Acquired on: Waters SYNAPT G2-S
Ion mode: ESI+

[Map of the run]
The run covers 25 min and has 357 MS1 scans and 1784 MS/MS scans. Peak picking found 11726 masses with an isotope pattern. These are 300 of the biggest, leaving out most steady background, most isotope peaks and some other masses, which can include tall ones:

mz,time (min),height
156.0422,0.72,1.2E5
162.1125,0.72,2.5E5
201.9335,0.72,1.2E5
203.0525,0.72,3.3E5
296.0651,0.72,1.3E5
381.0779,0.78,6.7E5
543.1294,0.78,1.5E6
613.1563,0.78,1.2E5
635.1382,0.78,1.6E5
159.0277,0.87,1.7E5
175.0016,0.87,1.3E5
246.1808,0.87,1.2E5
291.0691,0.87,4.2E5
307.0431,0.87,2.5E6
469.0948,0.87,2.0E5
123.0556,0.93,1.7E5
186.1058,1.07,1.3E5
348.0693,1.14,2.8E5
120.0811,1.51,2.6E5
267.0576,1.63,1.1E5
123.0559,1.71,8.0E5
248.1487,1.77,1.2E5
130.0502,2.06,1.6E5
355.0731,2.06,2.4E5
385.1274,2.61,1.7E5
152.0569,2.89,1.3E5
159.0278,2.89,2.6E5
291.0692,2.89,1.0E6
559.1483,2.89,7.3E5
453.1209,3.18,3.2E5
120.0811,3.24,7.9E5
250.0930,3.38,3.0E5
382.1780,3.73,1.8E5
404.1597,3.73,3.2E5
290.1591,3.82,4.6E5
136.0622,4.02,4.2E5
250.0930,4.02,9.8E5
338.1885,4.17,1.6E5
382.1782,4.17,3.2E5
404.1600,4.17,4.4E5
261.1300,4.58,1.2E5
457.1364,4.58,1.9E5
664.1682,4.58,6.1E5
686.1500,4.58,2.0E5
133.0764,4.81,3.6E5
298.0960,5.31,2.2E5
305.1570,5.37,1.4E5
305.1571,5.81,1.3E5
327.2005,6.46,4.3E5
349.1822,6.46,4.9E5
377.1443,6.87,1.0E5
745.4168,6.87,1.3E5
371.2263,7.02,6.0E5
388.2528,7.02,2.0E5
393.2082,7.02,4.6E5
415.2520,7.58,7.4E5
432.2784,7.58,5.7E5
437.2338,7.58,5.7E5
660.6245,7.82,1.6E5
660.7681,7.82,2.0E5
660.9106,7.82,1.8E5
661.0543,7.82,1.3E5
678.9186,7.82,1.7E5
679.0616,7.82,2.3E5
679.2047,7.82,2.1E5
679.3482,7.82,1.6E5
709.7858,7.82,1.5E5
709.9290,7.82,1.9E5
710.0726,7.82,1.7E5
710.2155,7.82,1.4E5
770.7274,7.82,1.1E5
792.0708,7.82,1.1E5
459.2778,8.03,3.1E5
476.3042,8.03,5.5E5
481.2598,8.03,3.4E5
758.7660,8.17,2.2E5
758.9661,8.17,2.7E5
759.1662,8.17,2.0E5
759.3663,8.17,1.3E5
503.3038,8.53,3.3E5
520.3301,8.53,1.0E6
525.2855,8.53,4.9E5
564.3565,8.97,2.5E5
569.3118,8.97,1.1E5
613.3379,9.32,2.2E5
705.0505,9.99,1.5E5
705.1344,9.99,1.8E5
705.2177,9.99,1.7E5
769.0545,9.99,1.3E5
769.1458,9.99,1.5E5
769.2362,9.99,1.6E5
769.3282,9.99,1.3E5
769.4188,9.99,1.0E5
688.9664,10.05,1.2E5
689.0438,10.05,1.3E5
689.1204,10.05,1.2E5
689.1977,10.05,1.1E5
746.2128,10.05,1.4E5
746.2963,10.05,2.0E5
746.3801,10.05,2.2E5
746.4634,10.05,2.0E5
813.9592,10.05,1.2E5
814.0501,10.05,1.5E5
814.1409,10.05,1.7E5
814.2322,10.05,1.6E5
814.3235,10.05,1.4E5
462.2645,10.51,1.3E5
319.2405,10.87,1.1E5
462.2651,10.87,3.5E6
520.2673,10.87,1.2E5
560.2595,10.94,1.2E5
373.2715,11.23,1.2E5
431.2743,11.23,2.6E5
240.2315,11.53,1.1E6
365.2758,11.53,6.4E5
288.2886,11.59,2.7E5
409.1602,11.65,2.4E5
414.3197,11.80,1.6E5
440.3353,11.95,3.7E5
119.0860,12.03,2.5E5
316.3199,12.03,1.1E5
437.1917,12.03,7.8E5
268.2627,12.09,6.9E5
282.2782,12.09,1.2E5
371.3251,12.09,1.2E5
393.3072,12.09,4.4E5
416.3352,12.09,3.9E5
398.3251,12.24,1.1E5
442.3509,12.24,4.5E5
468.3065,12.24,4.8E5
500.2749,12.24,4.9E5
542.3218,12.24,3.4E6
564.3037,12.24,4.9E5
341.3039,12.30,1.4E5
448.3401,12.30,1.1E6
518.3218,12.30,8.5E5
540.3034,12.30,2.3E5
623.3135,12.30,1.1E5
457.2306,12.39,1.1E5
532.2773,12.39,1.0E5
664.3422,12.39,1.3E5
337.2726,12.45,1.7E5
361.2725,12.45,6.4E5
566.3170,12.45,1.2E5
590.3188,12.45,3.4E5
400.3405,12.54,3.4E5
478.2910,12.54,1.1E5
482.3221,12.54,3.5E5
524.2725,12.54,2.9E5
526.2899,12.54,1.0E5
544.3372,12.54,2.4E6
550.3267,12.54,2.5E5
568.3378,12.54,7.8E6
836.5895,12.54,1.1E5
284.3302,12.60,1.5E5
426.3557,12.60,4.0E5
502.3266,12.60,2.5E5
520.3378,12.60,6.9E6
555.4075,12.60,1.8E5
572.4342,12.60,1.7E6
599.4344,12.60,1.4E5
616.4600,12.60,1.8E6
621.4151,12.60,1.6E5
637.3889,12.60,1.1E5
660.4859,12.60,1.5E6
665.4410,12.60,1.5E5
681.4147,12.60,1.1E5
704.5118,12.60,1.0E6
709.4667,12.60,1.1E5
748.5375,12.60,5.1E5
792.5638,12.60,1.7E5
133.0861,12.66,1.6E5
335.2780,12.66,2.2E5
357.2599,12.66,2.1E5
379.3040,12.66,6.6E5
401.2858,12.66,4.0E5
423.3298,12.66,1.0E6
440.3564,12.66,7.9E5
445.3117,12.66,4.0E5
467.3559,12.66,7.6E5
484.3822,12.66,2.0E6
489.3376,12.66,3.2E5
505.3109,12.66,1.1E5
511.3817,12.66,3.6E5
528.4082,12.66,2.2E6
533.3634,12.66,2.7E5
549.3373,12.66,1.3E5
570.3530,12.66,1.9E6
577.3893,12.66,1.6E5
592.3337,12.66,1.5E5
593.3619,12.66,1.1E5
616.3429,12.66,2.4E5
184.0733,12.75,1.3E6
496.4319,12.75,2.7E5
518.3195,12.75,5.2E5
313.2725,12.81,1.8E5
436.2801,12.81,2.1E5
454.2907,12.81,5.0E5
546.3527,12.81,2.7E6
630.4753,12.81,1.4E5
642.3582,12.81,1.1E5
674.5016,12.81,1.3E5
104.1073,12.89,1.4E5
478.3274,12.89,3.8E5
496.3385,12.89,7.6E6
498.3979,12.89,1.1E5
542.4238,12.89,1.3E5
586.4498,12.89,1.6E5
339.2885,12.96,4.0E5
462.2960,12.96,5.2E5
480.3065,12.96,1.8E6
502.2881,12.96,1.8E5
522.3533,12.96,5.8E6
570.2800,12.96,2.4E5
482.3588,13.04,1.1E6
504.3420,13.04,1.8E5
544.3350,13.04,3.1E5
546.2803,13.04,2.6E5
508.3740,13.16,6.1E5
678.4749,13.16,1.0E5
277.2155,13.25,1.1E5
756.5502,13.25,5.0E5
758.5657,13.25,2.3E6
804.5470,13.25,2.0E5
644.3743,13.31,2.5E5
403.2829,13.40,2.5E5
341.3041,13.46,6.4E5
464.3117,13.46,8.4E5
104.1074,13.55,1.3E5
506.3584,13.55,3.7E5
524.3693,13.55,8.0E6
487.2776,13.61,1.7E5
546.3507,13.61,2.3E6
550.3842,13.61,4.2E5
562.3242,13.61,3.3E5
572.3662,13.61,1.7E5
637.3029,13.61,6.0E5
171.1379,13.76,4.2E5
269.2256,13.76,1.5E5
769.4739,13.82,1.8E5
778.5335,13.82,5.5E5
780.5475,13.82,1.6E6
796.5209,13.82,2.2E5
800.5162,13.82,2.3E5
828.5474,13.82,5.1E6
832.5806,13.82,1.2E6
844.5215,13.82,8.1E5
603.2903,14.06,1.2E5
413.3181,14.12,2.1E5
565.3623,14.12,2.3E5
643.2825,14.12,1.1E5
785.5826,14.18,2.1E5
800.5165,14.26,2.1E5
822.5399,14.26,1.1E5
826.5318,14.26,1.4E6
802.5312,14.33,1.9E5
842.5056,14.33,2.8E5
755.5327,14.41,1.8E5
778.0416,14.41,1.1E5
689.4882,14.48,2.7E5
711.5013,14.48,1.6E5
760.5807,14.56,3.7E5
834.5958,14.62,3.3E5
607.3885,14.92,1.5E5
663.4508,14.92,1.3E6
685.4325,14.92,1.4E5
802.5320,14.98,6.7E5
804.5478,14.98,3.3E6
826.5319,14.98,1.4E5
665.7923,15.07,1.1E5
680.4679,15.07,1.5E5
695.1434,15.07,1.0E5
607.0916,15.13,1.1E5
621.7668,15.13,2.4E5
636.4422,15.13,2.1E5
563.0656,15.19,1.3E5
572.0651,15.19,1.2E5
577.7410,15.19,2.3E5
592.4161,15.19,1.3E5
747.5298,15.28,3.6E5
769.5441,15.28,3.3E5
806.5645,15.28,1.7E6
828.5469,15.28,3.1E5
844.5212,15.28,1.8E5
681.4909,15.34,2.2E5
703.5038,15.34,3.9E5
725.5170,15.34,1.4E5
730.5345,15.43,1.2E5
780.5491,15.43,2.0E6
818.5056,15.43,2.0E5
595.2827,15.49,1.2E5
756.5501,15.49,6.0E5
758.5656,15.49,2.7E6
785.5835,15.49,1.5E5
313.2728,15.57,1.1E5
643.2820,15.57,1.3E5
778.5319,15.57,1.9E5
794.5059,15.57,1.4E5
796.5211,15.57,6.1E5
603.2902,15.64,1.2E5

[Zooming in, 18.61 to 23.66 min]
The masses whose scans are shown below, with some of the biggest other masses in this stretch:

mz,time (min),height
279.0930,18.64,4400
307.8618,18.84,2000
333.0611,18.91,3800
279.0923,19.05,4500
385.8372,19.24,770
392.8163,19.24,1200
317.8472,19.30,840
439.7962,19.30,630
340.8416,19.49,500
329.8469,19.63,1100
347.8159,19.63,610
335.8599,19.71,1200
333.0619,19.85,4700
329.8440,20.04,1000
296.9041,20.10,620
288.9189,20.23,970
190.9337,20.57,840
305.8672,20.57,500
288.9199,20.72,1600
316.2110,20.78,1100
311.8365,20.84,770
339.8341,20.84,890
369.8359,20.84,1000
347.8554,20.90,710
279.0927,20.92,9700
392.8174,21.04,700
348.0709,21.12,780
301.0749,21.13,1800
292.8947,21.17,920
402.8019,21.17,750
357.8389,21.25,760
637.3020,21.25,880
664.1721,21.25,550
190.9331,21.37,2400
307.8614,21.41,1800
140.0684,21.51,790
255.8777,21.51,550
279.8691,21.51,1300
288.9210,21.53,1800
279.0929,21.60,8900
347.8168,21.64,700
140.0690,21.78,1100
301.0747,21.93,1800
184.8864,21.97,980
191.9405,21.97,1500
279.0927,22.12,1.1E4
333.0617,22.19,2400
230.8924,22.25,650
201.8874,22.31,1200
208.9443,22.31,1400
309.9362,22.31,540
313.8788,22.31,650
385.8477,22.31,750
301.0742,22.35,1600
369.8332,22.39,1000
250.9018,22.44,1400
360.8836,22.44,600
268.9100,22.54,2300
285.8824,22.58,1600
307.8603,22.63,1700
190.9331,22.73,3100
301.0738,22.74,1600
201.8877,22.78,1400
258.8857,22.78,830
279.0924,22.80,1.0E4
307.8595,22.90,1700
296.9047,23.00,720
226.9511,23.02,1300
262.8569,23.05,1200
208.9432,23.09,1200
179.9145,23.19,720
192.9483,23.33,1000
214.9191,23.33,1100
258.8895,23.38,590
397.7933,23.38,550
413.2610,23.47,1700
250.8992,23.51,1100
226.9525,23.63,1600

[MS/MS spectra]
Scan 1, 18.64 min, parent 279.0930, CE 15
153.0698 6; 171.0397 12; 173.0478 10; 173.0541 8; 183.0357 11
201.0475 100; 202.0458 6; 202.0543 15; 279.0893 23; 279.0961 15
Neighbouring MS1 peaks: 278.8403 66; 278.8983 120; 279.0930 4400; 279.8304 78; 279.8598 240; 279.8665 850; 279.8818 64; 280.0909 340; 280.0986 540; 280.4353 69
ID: [M+H]+ of C18H15OP; best candidate, uncertain: Triphenylphosphine oxide, O=P(c1ccccc1)(c1ccccc1)c1ccccc1. Class: Benzene and substituted derivatives. A better scan would help confirm this.
Structure candidates for C18H15OP [M+H]+, most likely first: Triphenylphosphine oxide, O=P(c1ccccc1)(c1ccccc1)c1ccccc1: 0.54; something else: 0.46
Peaks: 201.0475 = C12H10OP+ loss of C6H6; 202.0543 = C12H11OP+•; 279.0961 = precursor

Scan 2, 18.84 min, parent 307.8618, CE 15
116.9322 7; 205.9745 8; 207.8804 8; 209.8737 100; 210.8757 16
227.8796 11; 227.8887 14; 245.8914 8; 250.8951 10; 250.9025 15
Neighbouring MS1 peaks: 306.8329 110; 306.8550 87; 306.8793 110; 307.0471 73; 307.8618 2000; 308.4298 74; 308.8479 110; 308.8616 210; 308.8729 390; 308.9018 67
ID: Reads as inorganic or metal-containing ion. A better scan would help confirm this.

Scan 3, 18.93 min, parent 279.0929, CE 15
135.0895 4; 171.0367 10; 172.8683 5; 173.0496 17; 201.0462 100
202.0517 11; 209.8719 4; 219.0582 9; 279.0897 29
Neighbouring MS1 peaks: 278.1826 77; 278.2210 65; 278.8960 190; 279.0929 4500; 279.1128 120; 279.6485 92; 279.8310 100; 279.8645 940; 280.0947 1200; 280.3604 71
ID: [M+H]+ of C18H15OP; best candidate, uncertain: Triphenylphosphine oxide, O=P(c1ccccc1)(c1ccccc1)c1ccccc1. Class: Benzene and substituted derivatives. A better scan would help confirm this.
Structure candidates for C18H15OP [M+H]+, most likely first: Triphenylphosphine oxide, O=P(c1ccccc1)(c1ccccc1)c1ccccc1: 0.58; 2-diphenylphosphanylphenol, Oc1ccccc1P(c1ccccc1)c1ccccc1: 0.04; something else: 0.38
Peaks: 201.0462 = C12H10OP+ loss of C6H6

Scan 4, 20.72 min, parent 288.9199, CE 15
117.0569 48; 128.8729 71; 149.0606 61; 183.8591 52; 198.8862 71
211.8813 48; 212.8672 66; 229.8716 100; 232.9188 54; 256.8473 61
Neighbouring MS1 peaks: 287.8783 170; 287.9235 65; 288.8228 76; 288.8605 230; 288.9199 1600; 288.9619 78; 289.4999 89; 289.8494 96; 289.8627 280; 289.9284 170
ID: Formula: undetermined. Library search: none.

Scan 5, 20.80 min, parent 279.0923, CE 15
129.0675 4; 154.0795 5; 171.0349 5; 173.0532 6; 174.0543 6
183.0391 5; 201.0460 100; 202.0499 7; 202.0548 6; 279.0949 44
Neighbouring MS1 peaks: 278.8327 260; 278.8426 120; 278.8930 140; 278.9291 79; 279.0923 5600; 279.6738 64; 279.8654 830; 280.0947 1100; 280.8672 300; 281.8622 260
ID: [M+H]+ of C18H15OP; best candidate, uncertain: Triphenylphosphine oxide, O=P(c1ccccc1)(c1ccccc1)c1ccccc1. Class: Benzene and substituted derivatives. A better scan would help confirm this.
Structure candidates for C18H15OP [M+H]+, most likely first: Triphenylphosphine oxide, O=P(c1ccccc1)(c1ccccc1)c1ccccc1: 0.69; something else: 0.31
Peaks: 201.0460 = C12H10OP+ loss of C6H6; 279.0949 = precursor

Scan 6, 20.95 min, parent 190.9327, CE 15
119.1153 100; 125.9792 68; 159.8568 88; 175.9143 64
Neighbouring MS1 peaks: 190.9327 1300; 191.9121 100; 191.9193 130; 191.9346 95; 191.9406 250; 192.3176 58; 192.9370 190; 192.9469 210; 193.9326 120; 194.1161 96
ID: Reads as inorganic or metal-containing ion. A better scan would help confirm this.

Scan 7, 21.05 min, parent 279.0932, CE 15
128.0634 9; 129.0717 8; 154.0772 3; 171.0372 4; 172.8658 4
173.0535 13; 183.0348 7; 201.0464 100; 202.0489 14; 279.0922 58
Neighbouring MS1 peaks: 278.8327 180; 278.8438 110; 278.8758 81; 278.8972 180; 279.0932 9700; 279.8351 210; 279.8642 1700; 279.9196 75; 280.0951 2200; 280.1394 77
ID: [M+H]+ of C18H15OP; best candidate, uncertain: Triphenylphosphine oxide, O=P(c1ccccc1)(c1ccccc1)c1ccccc1. A better scan would help confirm this.
Structure candidates for C18H15OP [M+H]+, most likely first: Triphenylphosphine oxide, O=P(c1ccccc1)(c1ccccc1)c1ccccc1: 0.70; something else: 0.30
Peaks: 201.0464 = C12H10OP+ loss of C6H6; 279.0922 = precursor

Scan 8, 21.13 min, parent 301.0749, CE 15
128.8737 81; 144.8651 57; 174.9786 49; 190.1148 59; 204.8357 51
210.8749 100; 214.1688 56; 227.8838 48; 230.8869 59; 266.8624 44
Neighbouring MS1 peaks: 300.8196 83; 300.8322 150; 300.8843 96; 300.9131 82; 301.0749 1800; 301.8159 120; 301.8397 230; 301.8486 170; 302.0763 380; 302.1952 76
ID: Ion formula probably C18H15NaOP+. This ion alone may not settle the call. Much of the strong signal is not assigned to this ion.

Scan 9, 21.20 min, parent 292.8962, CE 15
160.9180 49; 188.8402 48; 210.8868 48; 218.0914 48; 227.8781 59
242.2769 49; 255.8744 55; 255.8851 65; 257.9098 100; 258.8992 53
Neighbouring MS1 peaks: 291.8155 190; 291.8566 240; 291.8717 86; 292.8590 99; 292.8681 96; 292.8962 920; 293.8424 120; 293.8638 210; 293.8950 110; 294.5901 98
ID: Ion formula probably C9H4BrNaO3P+. Much of the strong signal is not assigned to this ion. The spectrum may be mixed.

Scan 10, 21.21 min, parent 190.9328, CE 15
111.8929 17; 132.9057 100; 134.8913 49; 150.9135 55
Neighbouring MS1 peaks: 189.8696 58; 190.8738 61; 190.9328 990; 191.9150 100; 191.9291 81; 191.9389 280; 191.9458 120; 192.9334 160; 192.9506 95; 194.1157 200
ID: Reads as inorganic or metal-containing ion. A better scan would help confirm this.

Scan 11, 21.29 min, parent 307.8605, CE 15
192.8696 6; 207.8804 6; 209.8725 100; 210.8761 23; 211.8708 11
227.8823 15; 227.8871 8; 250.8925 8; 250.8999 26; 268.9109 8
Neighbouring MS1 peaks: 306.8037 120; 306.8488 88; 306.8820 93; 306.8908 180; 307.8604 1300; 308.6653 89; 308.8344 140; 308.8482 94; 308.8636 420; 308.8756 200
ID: Reads as inorganic or metal-containing ion.

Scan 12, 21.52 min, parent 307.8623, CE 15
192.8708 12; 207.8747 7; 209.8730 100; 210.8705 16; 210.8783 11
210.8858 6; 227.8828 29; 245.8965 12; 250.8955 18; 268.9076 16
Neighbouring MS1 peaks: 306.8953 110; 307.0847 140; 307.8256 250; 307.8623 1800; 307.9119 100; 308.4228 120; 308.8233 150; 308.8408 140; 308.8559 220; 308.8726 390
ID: Reads as inorganic or metal-containing ion.

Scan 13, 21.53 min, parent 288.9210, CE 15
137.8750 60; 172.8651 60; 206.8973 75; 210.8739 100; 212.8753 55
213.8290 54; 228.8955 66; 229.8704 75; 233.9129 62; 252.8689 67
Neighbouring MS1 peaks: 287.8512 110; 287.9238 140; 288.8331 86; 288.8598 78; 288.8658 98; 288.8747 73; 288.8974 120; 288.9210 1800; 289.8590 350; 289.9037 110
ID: Formula: undetermined. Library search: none.

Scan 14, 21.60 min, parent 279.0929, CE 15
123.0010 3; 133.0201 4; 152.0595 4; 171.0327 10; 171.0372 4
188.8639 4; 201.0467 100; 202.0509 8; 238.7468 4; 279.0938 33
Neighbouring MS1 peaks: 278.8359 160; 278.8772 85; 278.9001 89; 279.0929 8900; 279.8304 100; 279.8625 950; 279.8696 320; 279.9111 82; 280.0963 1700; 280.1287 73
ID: [M+H]+ of C18H15OP; best candidate, uncertain: Triphenylphosphine oxide, O=P(c1ccccc1)(c1ccccc1)c1ccccc1. Class: Benzene and substituted derivatives. A better scan would help confirm this.
Structure candidates for C18H15OP [M+H]+, most likely first: Triphenylphosphine oxide, O=P(c1ccccc1)(c1ccccc1)c1ccccc1: 0.54; something else: 0.46
Peaks: 201.0467 = C12H10OP+ loss of C6H6; 279.0938 = precursor

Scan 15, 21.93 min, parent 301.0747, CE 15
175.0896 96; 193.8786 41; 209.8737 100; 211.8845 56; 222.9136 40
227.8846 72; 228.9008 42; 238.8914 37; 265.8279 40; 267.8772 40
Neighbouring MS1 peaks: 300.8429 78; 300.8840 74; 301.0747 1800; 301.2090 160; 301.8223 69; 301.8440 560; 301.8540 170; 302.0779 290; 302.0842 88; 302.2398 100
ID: Ion formula probably C18H15NaOP+. This ion alone may not settle the call. Much of the strong signal is not assigned to this ion.

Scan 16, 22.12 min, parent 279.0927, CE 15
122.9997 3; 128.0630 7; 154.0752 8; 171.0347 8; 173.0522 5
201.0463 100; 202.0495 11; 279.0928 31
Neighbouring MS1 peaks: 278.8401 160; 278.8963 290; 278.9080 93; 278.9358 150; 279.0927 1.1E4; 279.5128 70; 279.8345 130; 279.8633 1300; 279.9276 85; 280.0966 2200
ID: [M+H]+ of C18H15OP; best candidate, uncertain: Triphenylphosphine oxide, O=P(c1ccccc1)(c1ccccc1)c1ccccc1. Class: Benzene and substituted derivatives. A better scan would help confirm this.
Structure candidates for C18H15OP [M+H]+, most likely first: Triphenylphosphine oxide, O=P(c1ccccc1)(c1ccccc1)c1ccccc1: 0.58; something else: 0.42
Peaks: 201.0463 = C12H10OP+ loss of C6H6; 279.0928 = precursor

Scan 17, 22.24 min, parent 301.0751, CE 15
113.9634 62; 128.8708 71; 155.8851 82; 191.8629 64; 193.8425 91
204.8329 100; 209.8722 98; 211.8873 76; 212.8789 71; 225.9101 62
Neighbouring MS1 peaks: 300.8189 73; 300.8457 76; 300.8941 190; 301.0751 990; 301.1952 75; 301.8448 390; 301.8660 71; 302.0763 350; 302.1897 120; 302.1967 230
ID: Ion formula probably C18H15NaOP+. This ion alone may not settle the call. Much of the strong signal is not assigned to this ion. The spectrum may be mixed.

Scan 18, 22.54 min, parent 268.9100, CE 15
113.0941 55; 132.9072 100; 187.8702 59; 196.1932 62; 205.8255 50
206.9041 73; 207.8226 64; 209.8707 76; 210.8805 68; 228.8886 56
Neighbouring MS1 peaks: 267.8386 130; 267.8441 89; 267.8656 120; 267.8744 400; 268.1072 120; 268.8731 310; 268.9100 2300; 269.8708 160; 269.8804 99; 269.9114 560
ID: Formula: undetermined. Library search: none.

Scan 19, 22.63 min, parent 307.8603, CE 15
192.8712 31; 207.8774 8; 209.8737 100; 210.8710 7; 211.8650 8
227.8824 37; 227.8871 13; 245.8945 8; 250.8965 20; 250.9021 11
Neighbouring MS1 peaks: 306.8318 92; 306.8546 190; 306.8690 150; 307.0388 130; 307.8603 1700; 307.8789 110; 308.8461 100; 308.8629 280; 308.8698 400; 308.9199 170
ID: Reads as inorganic or metal-containing ion.

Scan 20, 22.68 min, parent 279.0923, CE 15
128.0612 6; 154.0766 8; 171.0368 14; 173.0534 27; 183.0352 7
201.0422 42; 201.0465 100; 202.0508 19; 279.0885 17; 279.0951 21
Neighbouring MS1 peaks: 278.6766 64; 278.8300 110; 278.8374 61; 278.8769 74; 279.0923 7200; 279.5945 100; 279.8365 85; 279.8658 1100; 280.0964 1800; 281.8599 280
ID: [M+H]+ of C18H15OP; best candidate, uncertain: Triphenylphosphine oxide, O=P(c1ccccc1)(c1ccccc1)c1ccccc1. Class: Benzene and substituted derivatives. A better scan would help confirm this.
Structure candidates for C18H15OP [M+H]+, most likely first: Triphenylphosphine oxide, O=P(c1ccccc1)(c1ccccc1)c1ccccc1: 0.67; something else: 0.33
Peaks: 201.0465 = C12H10OP+ loss of C6H6; 279.0951 = precursor

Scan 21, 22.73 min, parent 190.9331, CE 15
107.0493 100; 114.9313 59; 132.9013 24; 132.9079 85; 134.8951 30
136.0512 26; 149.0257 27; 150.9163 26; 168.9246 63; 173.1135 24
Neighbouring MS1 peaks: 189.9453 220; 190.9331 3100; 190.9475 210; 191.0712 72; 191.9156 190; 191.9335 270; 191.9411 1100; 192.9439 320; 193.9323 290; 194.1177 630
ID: Formula: undetermined. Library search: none.

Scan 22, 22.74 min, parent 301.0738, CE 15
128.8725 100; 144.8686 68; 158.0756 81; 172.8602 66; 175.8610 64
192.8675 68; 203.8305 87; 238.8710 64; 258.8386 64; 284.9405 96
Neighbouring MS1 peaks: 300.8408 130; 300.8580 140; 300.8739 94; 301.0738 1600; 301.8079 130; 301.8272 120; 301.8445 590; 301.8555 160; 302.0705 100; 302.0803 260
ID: The ion is C18H15NaOP+. This ion alone may not settle the call. Much of the strong signal is not assigned to this ion.

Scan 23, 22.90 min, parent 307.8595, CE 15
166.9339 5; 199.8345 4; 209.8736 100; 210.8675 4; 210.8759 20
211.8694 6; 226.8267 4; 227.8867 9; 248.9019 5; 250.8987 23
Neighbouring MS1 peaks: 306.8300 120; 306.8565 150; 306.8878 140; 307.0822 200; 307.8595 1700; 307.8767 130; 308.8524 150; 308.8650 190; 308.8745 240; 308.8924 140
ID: Reads as inorganic or metal-containing ion.

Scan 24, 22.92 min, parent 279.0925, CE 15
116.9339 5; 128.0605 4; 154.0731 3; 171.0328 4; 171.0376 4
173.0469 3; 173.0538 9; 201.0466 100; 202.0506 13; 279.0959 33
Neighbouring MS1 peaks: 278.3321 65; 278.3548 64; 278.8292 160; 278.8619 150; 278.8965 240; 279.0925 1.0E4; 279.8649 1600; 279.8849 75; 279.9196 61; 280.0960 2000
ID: [M+H]+ of C18H15OP; best candidate, uncertain: Triphenylphosphine oxide, O=P(c1ccccc1)(c1ccccc1)c1ccccc1. Class: Benzene and substituted derivatives. A better scan would help confirm this.
Structure candidates for C18H15OP [M+H]+, most likely first: Triphenylphosphine oxide, O=P(c1ccccc1)(c1ccccc1)c1ccccc1: 0.52; something else: 0.48
Peaks: 201.0466 = C12H10OP+ loss of C6H6; 279.0959 = precursor

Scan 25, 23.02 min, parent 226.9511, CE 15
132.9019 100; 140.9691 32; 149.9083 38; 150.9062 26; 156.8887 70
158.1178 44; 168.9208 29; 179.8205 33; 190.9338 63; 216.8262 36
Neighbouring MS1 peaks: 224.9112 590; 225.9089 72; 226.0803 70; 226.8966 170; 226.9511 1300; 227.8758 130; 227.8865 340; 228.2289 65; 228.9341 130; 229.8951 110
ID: Formula: undetermined. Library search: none.

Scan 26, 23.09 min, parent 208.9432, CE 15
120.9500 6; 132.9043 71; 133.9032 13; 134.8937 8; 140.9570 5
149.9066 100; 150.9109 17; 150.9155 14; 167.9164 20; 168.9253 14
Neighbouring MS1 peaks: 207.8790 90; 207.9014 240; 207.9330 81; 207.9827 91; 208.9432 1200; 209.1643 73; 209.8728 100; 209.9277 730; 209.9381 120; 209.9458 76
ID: Reads as inorganic or metal-containing ion.

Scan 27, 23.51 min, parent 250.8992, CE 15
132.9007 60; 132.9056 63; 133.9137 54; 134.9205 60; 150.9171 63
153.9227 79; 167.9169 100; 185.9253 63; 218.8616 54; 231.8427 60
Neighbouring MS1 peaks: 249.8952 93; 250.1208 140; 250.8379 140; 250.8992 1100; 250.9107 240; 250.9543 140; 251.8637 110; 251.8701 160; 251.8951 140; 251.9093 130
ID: Formula: undetermined. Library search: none. The spectrum may be mixed.

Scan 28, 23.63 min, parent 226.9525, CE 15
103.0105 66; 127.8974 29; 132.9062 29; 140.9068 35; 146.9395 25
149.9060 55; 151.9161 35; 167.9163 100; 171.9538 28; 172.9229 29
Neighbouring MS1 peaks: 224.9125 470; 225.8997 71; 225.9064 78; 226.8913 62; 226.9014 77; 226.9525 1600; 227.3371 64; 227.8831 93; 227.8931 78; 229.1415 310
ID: Precursor loses 3 H2O to 172.9229. Formula: undetermined. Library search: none.

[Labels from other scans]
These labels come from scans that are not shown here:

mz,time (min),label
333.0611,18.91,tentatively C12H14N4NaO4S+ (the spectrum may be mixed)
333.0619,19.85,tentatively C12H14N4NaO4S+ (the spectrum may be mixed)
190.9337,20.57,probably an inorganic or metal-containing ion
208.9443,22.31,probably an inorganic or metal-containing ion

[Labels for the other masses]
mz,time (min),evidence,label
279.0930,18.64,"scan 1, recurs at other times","tentatively Triphenylphosphine oxide, C18H15OP [M+H]+, usually a lab contaminant (perhaps background, or a peak's tail)"
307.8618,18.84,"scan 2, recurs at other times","probably an inorganic or metal-containing ion (perhaps background, or a peak's tail)"
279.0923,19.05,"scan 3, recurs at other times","tentatively Triphenylphosphine oxide, C18H15OP [M+H]+, usually a lab contaminant (perhaps background, or a peak's tail)"
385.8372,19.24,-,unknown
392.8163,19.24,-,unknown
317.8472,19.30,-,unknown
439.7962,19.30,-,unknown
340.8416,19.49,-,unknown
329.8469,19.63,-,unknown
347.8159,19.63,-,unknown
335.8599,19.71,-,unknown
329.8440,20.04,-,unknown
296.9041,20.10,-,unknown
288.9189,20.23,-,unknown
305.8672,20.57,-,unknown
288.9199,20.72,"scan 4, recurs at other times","unknown (perhaps background, or a peak's tail)"
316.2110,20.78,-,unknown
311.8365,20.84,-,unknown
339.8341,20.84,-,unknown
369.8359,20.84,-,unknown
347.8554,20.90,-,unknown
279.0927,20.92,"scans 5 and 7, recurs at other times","tentatively Triphenylphosphine oxide, C18H15OP [M+H]+, usually a lab contaminant (perhaps background, or a peak's tail)"
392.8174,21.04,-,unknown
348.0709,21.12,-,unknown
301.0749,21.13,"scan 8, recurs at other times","tentatively C18H15NaOP+ (the spectrum may be mixed) (perhaps background, or a peak's tail)"
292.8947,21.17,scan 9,tentatively C9H4BrNaO3P+ (the spectrum may be mixed)
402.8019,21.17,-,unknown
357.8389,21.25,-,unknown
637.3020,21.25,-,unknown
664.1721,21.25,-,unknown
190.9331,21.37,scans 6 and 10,probably an inorganic or metal-containing ion
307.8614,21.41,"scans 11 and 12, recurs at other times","probably an inorganic or metal-containing ion (perhaps background, or a peak's tail)"
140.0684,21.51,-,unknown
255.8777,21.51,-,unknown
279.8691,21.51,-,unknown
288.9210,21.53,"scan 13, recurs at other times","unknown (perhaps background, or a peak's tail)"
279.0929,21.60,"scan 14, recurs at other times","tentatively Triphenylphosphine oxide, C18H15OP [M+H]+, usually a lab contaminant (perhaps background, or a peak's tail)"
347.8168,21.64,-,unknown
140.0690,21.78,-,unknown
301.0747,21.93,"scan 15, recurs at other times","tentatively C18H15NaOP+ (the spectrum may be mixed) (perhaps background, or a peak's tail)"
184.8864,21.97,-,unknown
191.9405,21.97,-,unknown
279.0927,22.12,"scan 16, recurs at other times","tentatively Triphenylphosphine oxide, C18H15OP [M+H]+, usually a lab contaminant (perhaps background, or a peak's tail)"
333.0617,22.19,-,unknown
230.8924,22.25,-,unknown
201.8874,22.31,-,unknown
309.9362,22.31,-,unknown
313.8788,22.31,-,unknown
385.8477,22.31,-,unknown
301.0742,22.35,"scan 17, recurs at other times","tentatively C18H15NaOP+ (the spectrum may be mixed) (perhaps background, or a peak's tail)"
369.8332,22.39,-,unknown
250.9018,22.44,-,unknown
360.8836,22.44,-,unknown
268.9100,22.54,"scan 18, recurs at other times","unknown (perhaps background, or a peak's tail)"
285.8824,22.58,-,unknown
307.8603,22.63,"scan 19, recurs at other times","probably an inorganic or metal-containing ion (perhaps background, or a peak's tail)"
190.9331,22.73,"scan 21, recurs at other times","unknown (perhaps background, or a peak's tail)"
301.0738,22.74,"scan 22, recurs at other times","probably C18H15NaOP+ (the spectrum may be mixed) (perhaps background, or a peak's tail)"
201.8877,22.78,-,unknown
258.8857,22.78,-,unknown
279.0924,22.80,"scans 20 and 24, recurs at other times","tentatively Triphenylphosphine oxide, C18H15OP [M+H]+, usually a lab contaminant (perhaps background, or a peak's tail)"
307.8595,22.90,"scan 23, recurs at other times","probably an inorganic or metal-containing ion (perhaps background, or a peak's tail)"
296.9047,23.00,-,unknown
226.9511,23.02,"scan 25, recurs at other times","unknown (perhaps background, or a peak's tail)"
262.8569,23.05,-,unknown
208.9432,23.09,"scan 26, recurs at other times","probably an inorganic or metal-containing ion (perhaps background, or a peak's tail)"
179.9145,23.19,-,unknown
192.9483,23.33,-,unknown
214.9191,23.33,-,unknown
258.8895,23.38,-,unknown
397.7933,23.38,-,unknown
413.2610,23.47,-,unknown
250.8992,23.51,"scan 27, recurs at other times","unknown (perhaps background, or a peak's tail)"
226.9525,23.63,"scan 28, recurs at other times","unknown (perhaps background, or a peak's tail)"